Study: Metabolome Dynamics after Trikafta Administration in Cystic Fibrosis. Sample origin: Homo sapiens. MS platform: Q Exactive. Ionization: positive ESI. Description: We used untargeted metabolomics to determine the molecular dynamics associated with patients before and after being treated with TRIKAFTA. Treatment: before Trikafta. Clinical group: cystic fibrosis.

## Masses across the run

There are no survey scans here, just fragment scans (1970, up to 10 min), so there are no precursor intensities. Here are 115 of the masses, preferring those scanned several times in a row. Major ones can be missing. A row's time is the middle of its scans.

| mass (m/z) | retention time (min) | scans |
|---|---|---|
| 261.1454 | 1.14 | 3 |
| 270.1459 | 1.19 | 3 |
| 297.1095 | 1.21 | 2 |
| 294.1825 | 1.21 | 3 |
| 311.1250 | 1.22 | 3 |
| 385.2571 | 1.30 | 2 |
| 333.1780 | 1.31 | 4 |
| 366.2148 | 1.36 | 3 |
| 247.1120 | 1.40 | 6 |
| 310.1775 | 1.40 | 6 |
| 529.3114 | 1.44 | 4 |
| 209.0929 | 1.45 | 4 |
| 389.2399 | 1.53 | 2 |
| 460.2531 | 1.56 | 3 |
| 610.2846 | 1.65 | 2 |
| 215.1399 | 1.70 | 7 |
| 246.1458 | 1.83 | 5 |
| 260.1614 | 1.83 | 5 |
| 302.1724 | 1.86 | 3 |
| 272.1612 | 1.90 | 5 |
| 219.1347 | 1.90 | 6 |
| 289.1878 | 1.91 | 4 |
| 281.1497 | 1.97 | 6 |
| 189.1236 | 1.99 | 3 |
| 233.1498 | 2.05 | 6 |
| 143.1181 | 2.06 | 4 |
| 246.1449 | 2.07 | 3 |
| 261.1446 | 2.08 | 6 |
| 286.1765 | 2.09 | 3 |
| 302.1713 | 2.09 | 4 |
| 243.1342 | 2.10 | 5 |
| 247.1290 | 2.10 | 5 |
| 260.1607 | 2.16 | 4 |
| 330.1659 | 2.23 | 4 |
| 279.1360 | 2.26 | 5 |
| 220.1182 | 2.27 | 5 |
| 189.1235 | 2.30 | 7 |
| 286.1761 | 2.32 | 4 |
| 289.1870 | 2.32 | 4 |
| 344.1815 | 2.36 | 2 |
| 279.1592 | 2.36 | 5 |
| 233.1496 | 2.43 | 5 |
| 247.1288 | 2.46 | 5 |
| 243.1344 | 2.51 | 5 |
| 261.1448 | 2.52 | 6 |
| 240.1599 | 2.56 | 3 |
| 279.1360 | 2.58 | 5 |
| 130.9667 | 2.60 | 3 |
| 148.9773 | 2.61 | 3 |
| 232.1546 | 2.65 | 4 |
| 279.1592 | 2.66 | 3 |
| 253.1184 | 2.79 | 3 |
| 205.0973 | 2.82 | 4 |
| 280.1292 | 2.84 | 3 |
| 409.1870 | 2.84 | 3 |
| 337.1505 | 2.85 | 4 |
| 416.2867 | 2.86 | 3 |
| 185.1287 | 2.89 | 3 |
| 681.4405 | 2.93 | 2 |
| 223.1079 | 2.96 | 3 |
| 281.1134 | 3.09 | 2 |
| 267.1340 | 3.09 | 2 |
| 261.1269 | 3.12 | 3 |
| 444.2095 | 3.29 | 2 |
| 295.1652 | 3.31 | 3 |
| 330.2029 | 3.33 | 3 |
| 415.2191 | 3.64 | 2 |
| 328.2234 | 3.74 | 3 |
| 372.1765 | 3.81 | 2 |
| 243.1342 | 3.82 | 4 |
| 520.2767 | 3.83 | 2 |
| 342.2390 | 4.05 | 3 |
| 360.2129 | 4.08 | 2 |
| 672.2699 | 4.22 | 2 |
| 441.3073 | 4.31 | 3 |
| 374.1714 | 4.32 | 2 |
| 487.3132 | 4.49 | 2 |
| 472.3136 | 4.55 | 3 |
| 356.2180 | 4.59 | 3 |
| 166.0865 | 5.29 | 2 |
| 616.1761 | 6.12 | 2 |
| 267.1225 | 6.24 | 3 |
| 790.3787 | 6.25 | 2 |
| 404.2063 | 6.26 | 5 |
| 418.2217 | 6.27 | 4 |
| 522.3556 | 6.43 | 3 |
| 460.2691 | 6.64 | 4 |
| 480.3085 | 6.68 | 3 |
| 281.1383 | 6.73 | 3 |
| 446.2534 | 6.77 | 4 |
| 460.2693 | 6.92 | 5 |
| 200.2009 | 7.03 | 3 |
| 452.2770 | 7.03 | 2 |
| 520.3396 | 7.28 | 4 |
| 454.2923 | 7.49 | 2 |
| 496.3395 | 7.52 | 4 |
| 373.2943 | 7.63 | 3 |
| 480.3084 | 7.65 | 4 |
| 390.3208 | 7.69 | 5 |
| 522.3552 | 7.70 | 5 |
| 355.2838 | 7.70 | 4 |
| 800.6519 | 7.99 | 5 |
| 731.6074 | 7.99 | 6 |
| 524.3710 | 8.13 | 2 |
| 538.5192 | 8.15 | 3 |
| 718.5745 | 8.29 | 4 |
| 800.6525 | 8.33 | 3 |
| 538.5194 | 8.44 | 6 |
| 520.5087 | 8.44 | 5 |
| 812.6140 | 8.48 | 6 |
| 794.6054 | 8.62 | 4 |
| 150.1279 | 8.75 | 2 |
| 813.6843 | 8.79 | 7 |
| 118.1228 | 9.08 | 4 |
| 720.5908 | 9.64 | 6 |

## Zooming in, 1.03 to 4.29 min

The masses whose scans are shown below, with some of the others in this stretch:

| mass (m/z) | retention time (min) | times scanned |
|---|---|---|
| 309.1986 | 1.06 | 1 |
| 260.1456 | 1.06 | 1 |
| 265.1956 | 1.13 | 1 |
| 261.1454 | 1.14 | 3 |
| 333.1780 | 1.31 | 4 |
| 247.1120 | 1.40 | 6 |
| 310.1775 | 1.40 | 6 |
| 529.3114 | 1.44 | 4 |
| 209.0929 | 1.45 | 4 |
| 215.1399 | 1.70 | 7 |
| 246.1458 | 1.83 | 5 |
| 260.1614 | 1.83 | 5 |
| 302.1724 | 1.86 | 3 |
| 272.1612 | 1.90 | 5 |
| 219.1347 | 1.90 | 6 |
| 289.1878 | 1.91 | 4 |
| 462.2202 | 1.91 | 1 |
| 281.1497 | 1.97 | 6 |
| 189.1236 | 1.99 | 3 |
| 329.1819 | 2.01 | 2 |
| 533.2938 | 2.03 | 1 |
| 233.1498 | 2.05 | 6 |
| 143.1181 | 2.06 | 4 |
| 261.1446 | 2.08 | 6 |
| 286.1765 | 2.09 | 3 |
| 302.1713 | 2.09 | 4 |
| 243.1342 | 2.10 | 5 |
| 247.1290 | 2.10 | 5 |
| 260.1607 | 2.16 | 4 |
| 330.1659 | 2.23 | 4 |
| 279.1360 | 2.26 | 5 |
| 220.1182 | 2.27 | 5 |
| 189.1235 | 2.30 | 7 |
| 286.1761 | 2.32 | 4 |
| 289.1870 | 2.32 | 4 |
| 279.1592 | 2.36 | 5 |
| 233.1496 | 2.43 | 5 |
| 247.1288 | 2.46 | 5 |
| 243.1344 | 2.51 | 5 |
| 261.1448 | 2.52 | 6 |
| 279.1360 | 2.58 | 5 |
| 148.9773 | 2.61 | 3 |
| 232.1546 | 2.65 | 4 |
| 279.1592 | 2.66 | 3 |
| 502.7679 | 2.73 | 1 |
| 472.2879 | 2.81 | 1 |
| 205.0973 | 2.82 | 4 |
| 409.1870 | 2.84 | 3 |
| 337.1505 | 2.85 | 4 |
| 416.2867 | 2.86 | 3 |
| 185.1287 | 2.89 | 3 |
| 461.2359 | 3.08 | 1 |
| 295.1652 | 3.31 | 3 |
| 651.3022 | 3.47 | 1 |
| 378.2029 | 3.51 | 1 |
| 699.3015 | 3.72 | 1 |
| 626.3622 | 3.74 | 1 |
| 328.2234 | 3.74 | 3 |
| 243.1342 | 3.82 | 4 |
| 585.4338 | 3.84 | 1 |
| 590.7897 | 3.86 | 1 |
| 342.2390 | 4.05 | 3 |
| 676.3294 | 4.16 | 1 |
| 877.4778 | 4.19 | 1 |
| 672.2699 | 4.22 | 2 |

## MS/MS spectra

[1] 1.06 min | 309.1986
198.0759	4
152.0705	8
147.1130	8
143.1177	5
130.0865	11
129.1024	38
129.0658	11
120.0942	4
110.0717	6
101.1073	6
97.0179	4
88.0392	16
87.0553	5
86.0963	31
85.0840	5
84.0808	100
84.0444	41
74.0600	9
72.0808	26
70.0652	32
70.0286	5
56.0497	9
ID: By mass alone: 129.1024 C6H13N2O+, 86.0963 C5H12N+, 84.0808 C5H10N+, 84.0444 C4H6NO+, 70.0652 C4H8N+. Possible markers: 86.0963 (leucine or isoleucine immonium), 84.0808 (lysine or pipecolate immonium), 84.0444 (glutamate or glutamine fragment).

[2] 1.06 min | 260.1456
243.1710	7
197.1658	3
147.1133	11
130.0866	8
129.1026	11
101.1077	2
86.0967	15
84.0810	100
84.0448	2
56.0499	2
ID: Candidate ion formulas, none certain: C16H22NS+, score 0.12. By mass alone: 86.0967 C5H12N+, 84.0810 C5H10N+. Possible markers: 86.0967 (leucine or isoleucine immonium), 84.0810 (lysine or pipecolate immonium).

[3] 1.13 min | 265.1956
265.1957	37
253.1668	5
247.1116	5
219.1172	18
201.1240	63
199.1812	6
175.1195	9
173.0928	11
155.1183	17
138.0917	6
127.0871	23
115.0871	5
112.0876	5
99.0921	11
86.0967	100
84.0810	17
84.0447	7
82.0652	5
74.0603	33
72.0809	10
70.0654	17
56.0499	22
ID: By mass alone: 86.0967 C5H12N+, 74.0603 C3H8NO+, 72.0809 C4H10N+, 56.0499 C3H6N+. Possible markers: 86.0967 (leucine or isoleucine immonium).

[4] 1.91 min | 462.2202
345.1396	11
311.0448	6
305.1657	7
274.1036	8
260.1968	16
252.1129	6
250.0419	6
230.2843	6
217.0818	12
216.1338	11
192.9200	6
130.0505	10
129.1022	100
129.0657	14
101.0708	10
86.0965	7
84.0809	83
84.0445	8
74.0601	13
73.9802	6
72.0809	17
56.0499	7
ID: Candidate ion formulas, none certain: C18H32N5O9+, score 0.11. By mass alone: 129.1022 C6H13N2O+, 129.0657 C5H9N2O2+, 84.0809 C5H10N+, 74.0601 C3H8NO+, 72.0809 C4H10N+. Possible markers: 84.0809 (lysine or pipecolate immonium).

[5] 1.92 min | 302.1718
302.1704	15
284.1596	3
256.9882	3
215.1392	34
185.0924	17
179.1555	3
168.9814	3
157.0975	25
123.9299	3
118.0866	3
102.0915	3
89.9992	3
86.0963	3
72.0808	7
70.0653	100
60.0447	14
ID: Likely Ser-Pro-Val, CC(C)C(NC(=O)C1CCCN1C(=O)C(N)CO)C(=O)O or a close isomer (C13H23N3O5, [M+H]+). (p = 0.73)

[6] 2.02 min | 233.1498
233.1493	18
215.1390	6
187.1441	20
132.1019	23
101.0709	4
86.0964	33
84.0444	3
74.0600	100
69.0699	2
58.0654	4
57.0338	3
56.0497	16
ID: Ion C10H21N2O4+, likely [M+H]+ of C10H20N2O4; structure open. (p = 0.99) Likely class: Carboxylic acids and derivatives.

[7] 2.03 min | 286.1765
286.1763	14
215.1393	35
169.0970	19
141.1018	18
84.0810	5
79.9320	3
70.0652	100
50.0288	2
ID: Tentatively Ala-Pro-Val, CC(N)C(=O)N1CCCC1C(=O)NC(C(=O)O)C(C)C or a related isomer (C13H23N3O4, [M+H]+). (p = 0.66) Likely class: Carboxylic acids and derivatives.

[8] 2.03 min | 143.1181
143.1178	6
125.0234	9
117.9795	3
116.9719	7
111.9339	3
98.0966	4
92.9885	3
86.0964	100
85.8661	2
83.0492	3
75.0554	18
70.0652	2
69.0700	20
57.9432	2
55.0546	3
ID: Ion C7H15N2O+, likely [M+H]+ of C7H14N2O; structure open. (p = 0.84)

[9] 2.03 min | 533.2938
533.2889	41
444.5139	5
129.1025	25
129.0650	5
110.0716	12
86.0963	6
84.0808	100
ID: By mass alone: 129.1025 C6H13N2O+, 86.0963 C5H12N+, 84.0808 C5H10N+. Possible markers: 84.0808 (lysine or pipecolate immonium).

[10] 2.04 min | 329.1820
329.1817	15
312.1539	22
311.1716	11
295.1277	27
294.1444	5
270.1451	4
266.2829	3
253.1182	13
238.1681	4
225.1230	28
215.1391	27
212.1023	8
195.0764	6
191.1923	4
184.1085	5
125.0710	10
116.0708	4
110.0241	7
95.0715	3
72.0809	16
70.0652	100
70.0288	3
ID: Likely Asn-Pro-Val, CC(C)C(NC(=O)C1CCCN1C(=O)C(N)CC(N)=O)C(=O)O or a close isomer (C14H24N4O5, [M+H]+). (p = 0.71)

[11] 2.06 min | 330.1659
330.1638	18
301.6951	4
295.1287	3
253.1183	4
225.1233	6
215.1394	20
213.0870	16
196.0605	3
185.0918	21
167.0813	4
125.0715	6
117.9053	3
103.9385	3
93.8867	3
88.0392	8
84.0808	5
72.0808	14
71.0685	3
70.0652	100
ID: Tentatively Asp-Pro-Val, CC(C)C(NC(=O)C1CCCN1C(=O)C(N)CC(=O)O)C(=O)O or a related isomer (C14H23N3O6, [M+H]+). (p = 0.68)

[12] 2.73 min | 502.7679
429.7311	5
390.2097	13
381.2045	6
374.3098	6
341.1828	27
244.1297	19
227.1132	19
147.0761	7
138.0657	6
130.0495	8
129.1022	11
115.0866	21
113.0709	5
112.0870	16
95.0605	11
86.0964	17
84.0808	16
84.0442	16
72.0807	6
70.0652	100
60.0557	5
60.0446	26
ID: By mass alone: 115.0866 C5H11N2O+, 86.0964 C5H12N+, 84.0808 C5H10N+, 70.0652 C4H8N+, 60.0446 C2H6NO+. Possible markers: 86.0964 (leucine or isoleucine immonium), 84.0808 (lysine or pipecolate immonium), 70.0652 (proline immonium).

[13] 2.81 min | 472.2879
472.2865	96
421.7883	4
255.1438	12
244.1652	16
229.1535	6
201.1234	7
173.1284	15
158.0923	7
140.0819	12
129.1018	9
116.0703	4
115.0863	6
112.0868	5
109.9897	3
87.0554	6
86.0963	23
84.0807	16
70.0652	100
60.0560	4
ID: By mass alone: 158.0923 C6H12N3O2+, 87.0554 C3H7N2O+, 86.0963 C5H12N+, 84.0807 C5H10N+, 70.0652 C4H8N+. Possible markers: 86.0963 (leucine or isoleucine immonium), 84.0807 (lysine or pipecolate immonium), 70.0652 (proline immonium).

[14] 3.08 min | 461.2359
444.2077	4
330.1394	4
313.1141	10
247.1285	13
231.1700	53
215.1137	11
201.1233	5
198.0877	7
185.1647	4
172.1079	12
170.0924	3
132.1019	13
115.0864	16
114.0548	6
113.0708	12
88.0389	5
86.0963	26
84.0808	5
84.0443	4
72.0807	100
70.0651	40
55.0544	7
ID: Ion C18H33N6O8+, likely [M+H]+ of C18H32N6O8; structure open. A better scan would help confirm this. (p = 0.93)

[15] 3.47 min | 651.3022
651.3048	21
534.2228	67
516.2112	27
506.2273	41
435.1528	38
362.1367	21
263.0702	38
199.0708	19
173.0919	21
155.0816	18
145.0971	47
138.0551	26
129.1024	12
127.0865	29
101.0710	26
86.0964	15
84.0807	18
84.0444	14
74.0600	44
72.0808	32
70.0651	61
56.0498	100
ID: By mass alone: 145.0971 C6H13N2O2+, 74.0600 C3H8NO+, 72.0808 C4H10N+, 70.0651 C4H8N+, 56.0498 C3H6N+. Possible markers: 70.0651 (proline immonium).

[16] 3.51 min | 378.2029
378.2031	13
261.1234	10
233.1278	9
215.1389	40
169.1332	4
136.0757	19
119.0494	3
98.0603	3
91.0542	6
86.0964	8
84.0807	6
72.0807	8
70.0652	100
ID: Tentatively Tyr-Pro-Val, CC(C)C(NC(=O)C1CCCN1C(=O)C(N)Cc1ccc(O)cc1)C(=O)O or a related isomer (C19H27N3O5, [M+H]+). (p = 0.69)

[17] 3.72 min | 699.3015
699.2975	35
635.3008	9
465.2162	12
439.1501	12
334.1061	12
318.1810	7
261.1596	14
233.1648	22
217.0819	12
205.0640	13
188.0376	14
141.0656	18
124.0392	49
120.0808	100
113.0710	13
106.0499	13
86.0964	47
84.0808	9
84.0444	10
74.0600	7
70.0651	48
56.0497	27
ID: By mass alone: 124.0392 C6H6NO2+, 120.0808 C8H10N+, 86.0964 C5H12N+, 70.0651 C4H8N+, 56.0497 C3H6N+. Possible markers: 120.0808 (phenylalanine immonium), 86.0964 (leucine or isoleucine immonium), 70.0651 (proline immonium).

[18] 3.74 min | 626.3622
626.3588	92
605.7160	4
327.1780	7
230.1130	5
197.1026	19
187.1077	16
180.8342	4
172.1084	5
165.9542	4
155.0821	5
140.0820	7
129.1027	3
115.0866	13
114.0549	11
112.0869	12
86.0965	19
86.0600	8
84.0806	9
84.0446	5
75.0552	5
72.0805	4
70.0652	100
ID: By mass alone: 115.0866 C5H11N2O+, 114.0549 C5H8NO2+, 112.0869 C5H10N3+, 86.0965 C5H12N+, 70.0652 C4H8N+. Possible markers: 86.0965 (leucine or isoleucine immonium), 70.0652 (proline immonium).

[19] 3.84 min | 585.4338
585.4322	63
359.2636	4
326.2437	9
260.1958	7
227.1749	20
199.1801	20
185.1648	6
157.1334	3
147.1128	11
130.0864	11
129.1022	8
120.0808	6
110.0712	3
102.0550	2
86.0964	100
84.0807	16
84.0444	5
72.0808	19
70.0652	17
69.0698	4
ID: Tentatively CCC(C)C(N)C(=O)NC(CC(C)C)C(=O)NC(C(=O)NC(C(=O)NC(CCCCN)C(=O)O)C(C)CC)C(C)C or a related isomer (C29H56N6O6, [M+H]+). (p = 0.50).
Structure candidates for C29H56N6O6 [M+H]+, most likely first: CCC(C)C(N)C(=O)NC(CC(C)C)C(=O)NC(C(=O)NC(C(=O)NC(CCCCN)C(=O)O)C(C)CC)C(C)C, p=0.07; CCC(C)C(N)C(=O)NC(C(=O)NC(CC(C)C)C(=O)NC(C(=O)NC(CCCCN)C(=O)O)C(C)C)C(C)CC (in silico), p=0.06; CCC(C)C(N)C(=O)NC(CC(C)C)C(=O)NC(C(=O)NC(CCCCN)C(=O)NC(C(=O)O)C(C)CC)C(C)C (in silico), p=0.05; other, p=0.82

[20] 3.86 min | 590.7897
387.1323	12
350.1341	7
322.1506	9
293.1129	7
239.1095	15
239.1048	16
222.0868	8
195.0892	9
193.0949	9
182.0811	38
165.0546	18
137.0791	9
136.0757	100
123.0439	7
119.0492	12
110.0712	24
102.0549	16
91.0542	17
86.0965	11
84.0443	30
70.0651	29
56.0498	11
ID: By mass alone: 136.0757 C8H10NO+, 110.0712 C5H8N3+, 91.0542 C7H7+, 84.0443 C4H6NO+, 70.0651 C4H8N+. Possible markers: 136.0757 (tyrosine immonium), 110.0712 (histidine immonium), 91.0542 (benzyl or tropylium).

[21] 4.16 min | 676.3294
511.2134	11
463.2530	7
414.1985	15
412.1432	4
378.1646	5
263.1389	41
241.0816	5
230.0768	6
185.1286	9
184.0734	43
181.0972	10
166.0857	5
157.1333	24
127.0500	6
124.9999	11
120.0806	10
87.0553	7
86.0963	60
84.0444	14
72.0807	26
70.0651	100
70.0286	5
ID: By mass alone: 120.0806 C8H10N+, 86.0963 C5H12N+, 84.0444 C4H6NO+, 72.0807 C4H10N+, 70.0651 C4H8N+. Possible markers: 70.0651 (proline immonium).

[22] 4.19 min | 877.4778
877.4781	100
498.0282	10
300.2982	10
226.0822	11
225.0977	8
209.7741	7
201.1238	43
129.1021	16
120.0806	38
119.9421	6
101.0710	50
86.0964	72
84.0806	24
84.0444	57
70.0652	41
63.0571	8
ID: By mass alone: 120.0806 C8H10N+, 101.0710 C4H9N2O+, 86.0964 C5H12N+, 84.0444 C4H6NO+, 70.0652 C4H8N+. Possible markers: 120.0806 (phenylalanine immonium), 86.0964 (leucine or isoleucine immonium), 84.0444 (glutamate or glutamine fragment).

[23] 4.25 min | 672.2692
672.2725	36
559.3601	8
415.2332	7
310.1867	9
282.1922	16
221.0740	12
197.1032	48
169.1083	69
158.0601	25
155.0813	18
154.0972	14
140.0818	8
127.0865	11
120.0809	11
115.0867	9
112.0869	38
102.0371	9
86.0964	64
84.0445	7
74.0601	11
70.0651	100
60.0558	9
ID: By mass alone: 154.0972 C7H12N3O+, 120.0809 C8H10N+, 86.0964 C5H12N+, 74.0601 C3H8NO+, 70.0651 C4H8N+. Possible markers: 86.0964 (leucine or isoleucine immonium), 70.0651 (proline immonium).

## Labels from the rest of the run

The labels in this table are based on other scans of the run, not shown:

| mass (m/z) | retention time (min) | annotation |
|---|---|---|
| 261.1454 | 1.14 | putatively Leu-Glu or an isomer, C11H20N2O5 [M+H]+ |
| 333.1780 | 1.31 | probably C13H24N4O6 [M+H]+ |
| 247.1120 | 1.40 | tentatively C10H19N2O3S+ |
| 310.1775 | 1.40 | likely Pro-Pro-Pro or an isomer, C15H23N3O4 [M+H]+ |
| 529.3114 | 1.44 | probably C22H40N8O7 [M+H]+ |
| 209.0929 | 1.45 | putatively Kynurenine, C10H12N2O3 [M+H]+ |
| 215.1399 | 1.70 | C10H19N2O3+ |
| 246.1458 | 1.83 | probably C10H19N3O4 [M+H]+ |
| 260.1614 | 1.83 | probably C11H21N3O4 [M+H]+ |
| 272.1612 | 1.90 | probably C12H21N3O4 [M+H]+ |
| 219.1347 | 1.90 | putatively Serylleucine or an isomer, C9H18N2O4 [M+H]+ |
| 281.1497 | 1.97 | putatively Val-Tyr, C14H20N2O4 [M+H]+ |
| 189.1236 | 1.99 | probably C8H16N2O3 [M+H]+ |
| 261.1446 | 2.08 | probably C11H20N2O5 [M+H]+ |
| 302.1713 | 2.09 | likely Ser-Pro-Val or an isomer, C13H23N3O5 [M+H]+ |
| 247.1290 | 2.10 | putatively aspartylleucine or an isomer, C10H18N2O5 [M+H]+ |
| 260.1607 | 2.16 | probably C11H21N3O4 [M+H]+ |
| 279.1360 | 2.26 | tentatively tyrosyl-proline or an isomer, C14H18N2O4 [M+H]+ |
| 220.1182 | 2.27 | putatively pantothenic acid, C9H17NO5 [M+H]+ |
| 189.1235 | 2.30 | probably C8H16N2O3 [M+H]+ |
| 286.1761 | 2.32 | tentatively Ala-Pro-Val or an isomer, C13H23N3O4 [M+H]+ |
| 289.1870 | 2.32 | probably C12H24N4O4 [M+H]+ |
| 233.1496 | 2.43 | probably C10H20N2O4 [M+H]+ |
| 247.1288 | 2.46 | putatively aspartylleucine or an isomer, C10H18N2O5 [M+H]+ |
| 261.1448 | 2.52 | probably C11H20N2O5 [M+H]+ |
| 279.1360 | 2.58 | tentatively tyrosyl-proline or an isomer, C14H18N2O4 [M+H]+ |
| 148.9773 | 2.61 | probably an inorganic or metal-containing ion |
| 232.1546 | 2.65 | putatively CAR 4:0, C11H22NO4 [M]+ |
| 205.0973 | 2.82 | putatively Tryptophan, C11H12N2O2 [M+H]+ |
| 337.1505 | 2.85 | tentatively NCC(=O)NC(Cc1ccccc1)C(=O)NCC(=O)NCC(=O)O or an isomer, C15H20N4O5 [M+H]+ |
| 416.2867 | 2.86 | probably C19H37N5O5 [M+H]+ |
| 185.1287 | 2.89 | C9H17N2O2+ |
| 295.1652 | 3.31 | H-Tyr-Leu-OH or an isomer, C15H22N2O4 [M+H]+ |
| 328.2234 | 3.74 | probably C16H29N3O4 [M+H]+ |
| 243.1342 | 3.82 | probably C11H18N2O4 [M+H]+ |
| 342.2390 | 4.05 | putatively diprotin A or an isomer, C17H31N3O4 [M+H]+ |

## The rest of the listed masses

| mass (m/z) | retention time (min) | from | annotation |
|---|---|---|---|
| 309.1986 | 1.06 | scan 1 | unknown |
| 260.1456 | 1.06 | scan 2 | unknown |
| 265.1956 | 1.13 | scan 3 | unknown |
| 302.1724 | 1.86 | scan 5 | likely Ser-Pro-Val or an isomer, C13H23N3O5 [M+H]+ |
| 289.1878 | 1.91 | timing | probably [M+NH4]+ of the molecule that gives 272.1612 (C12H21N3O4) |
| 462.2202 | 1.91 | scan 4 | unknown |
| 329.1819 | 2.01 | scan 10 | likely Asn-Pro-Val or an isomer, C14H24N4O5 [M+H]+ |
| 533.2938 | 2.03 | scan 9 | unknown |
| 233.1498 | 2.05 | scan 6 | probably C10H20N2O4 [M+H]+ |
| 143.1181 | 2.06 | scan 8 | probably C7H14N2O [M+H]+ |
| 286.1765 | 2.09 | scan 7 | tentatively Ala-Pro-Val or an isomer, C13H23N3O4 [M+H]+ |
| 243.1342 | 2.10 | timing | probably [M+H-NH3]+ of the molecule that gives 260.1607 (C11H21N3O4) |
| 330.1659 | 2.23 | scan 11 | tentatively Asp-Pro-Val or an isomer, C14H23N3O6 [M+H]+ |
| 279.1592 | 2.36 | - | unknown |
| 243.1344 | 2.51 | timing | probably [M+H-H2O]+ of the molecule that gives 261.1448 (C11H20N2O5) |
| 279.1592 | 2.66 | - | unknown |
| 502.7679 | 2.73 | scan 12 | unknown |
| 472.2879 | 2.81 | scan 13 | unknown |
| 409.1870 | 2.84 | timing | probably [2M+H]+ of the molecule that gives 205.0973 (putatively Tryptophan) |
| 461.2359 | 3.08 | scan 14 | probably C18H32N6O8 [M+H]+ |
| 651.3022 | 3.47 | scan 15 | unknown |
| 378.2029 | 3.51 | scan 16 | tentatively Tyr-Pro-Val or an isomer, C19H27N3O5 [M+H]+ |
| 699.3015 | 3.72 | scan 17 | unknown |
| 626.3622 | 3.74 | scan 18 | unknown |
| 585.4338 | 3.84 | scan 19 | tentatively CCC(C)C(N)C(=O)NC(CC(C)C)C(=O)NC(C(=O)NC(C(=O)NC(CCCCN)C(=O)O)C(C)CC)C(C)C or an isomer, C29H56N6O6 [M+H]+ |
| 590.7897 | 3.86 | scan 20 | unknown |
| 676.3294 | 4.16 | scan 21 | unknown |
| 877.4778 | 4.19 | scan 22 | unknown |
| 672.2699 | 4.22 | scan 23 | unknown |

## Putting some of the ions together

- At 1.90 min, 2 masses probably come from one molecule, C12H21N3O4: 272.1612 [M+H]+ and 289.1878 [M+NH4]+.
- At 2.16 min, 2 masses probably come from one molecule, C11H21N3O4: 260.1607 [M+H]+ and 243.1342 [M+H-NH3]+.
- At 2.52 min, 2 masses probably come from one molecule, C11H20N2O5: 261.1448 [M+H]+ and 243.1344 [M+H-H2O]+.
- At 2.82 min, 2 masses probably come from one molecule, putatively Tryptophan (C11H12N2O2): 205.0973 [M+H]+ and 409.1870 [2M+H]+.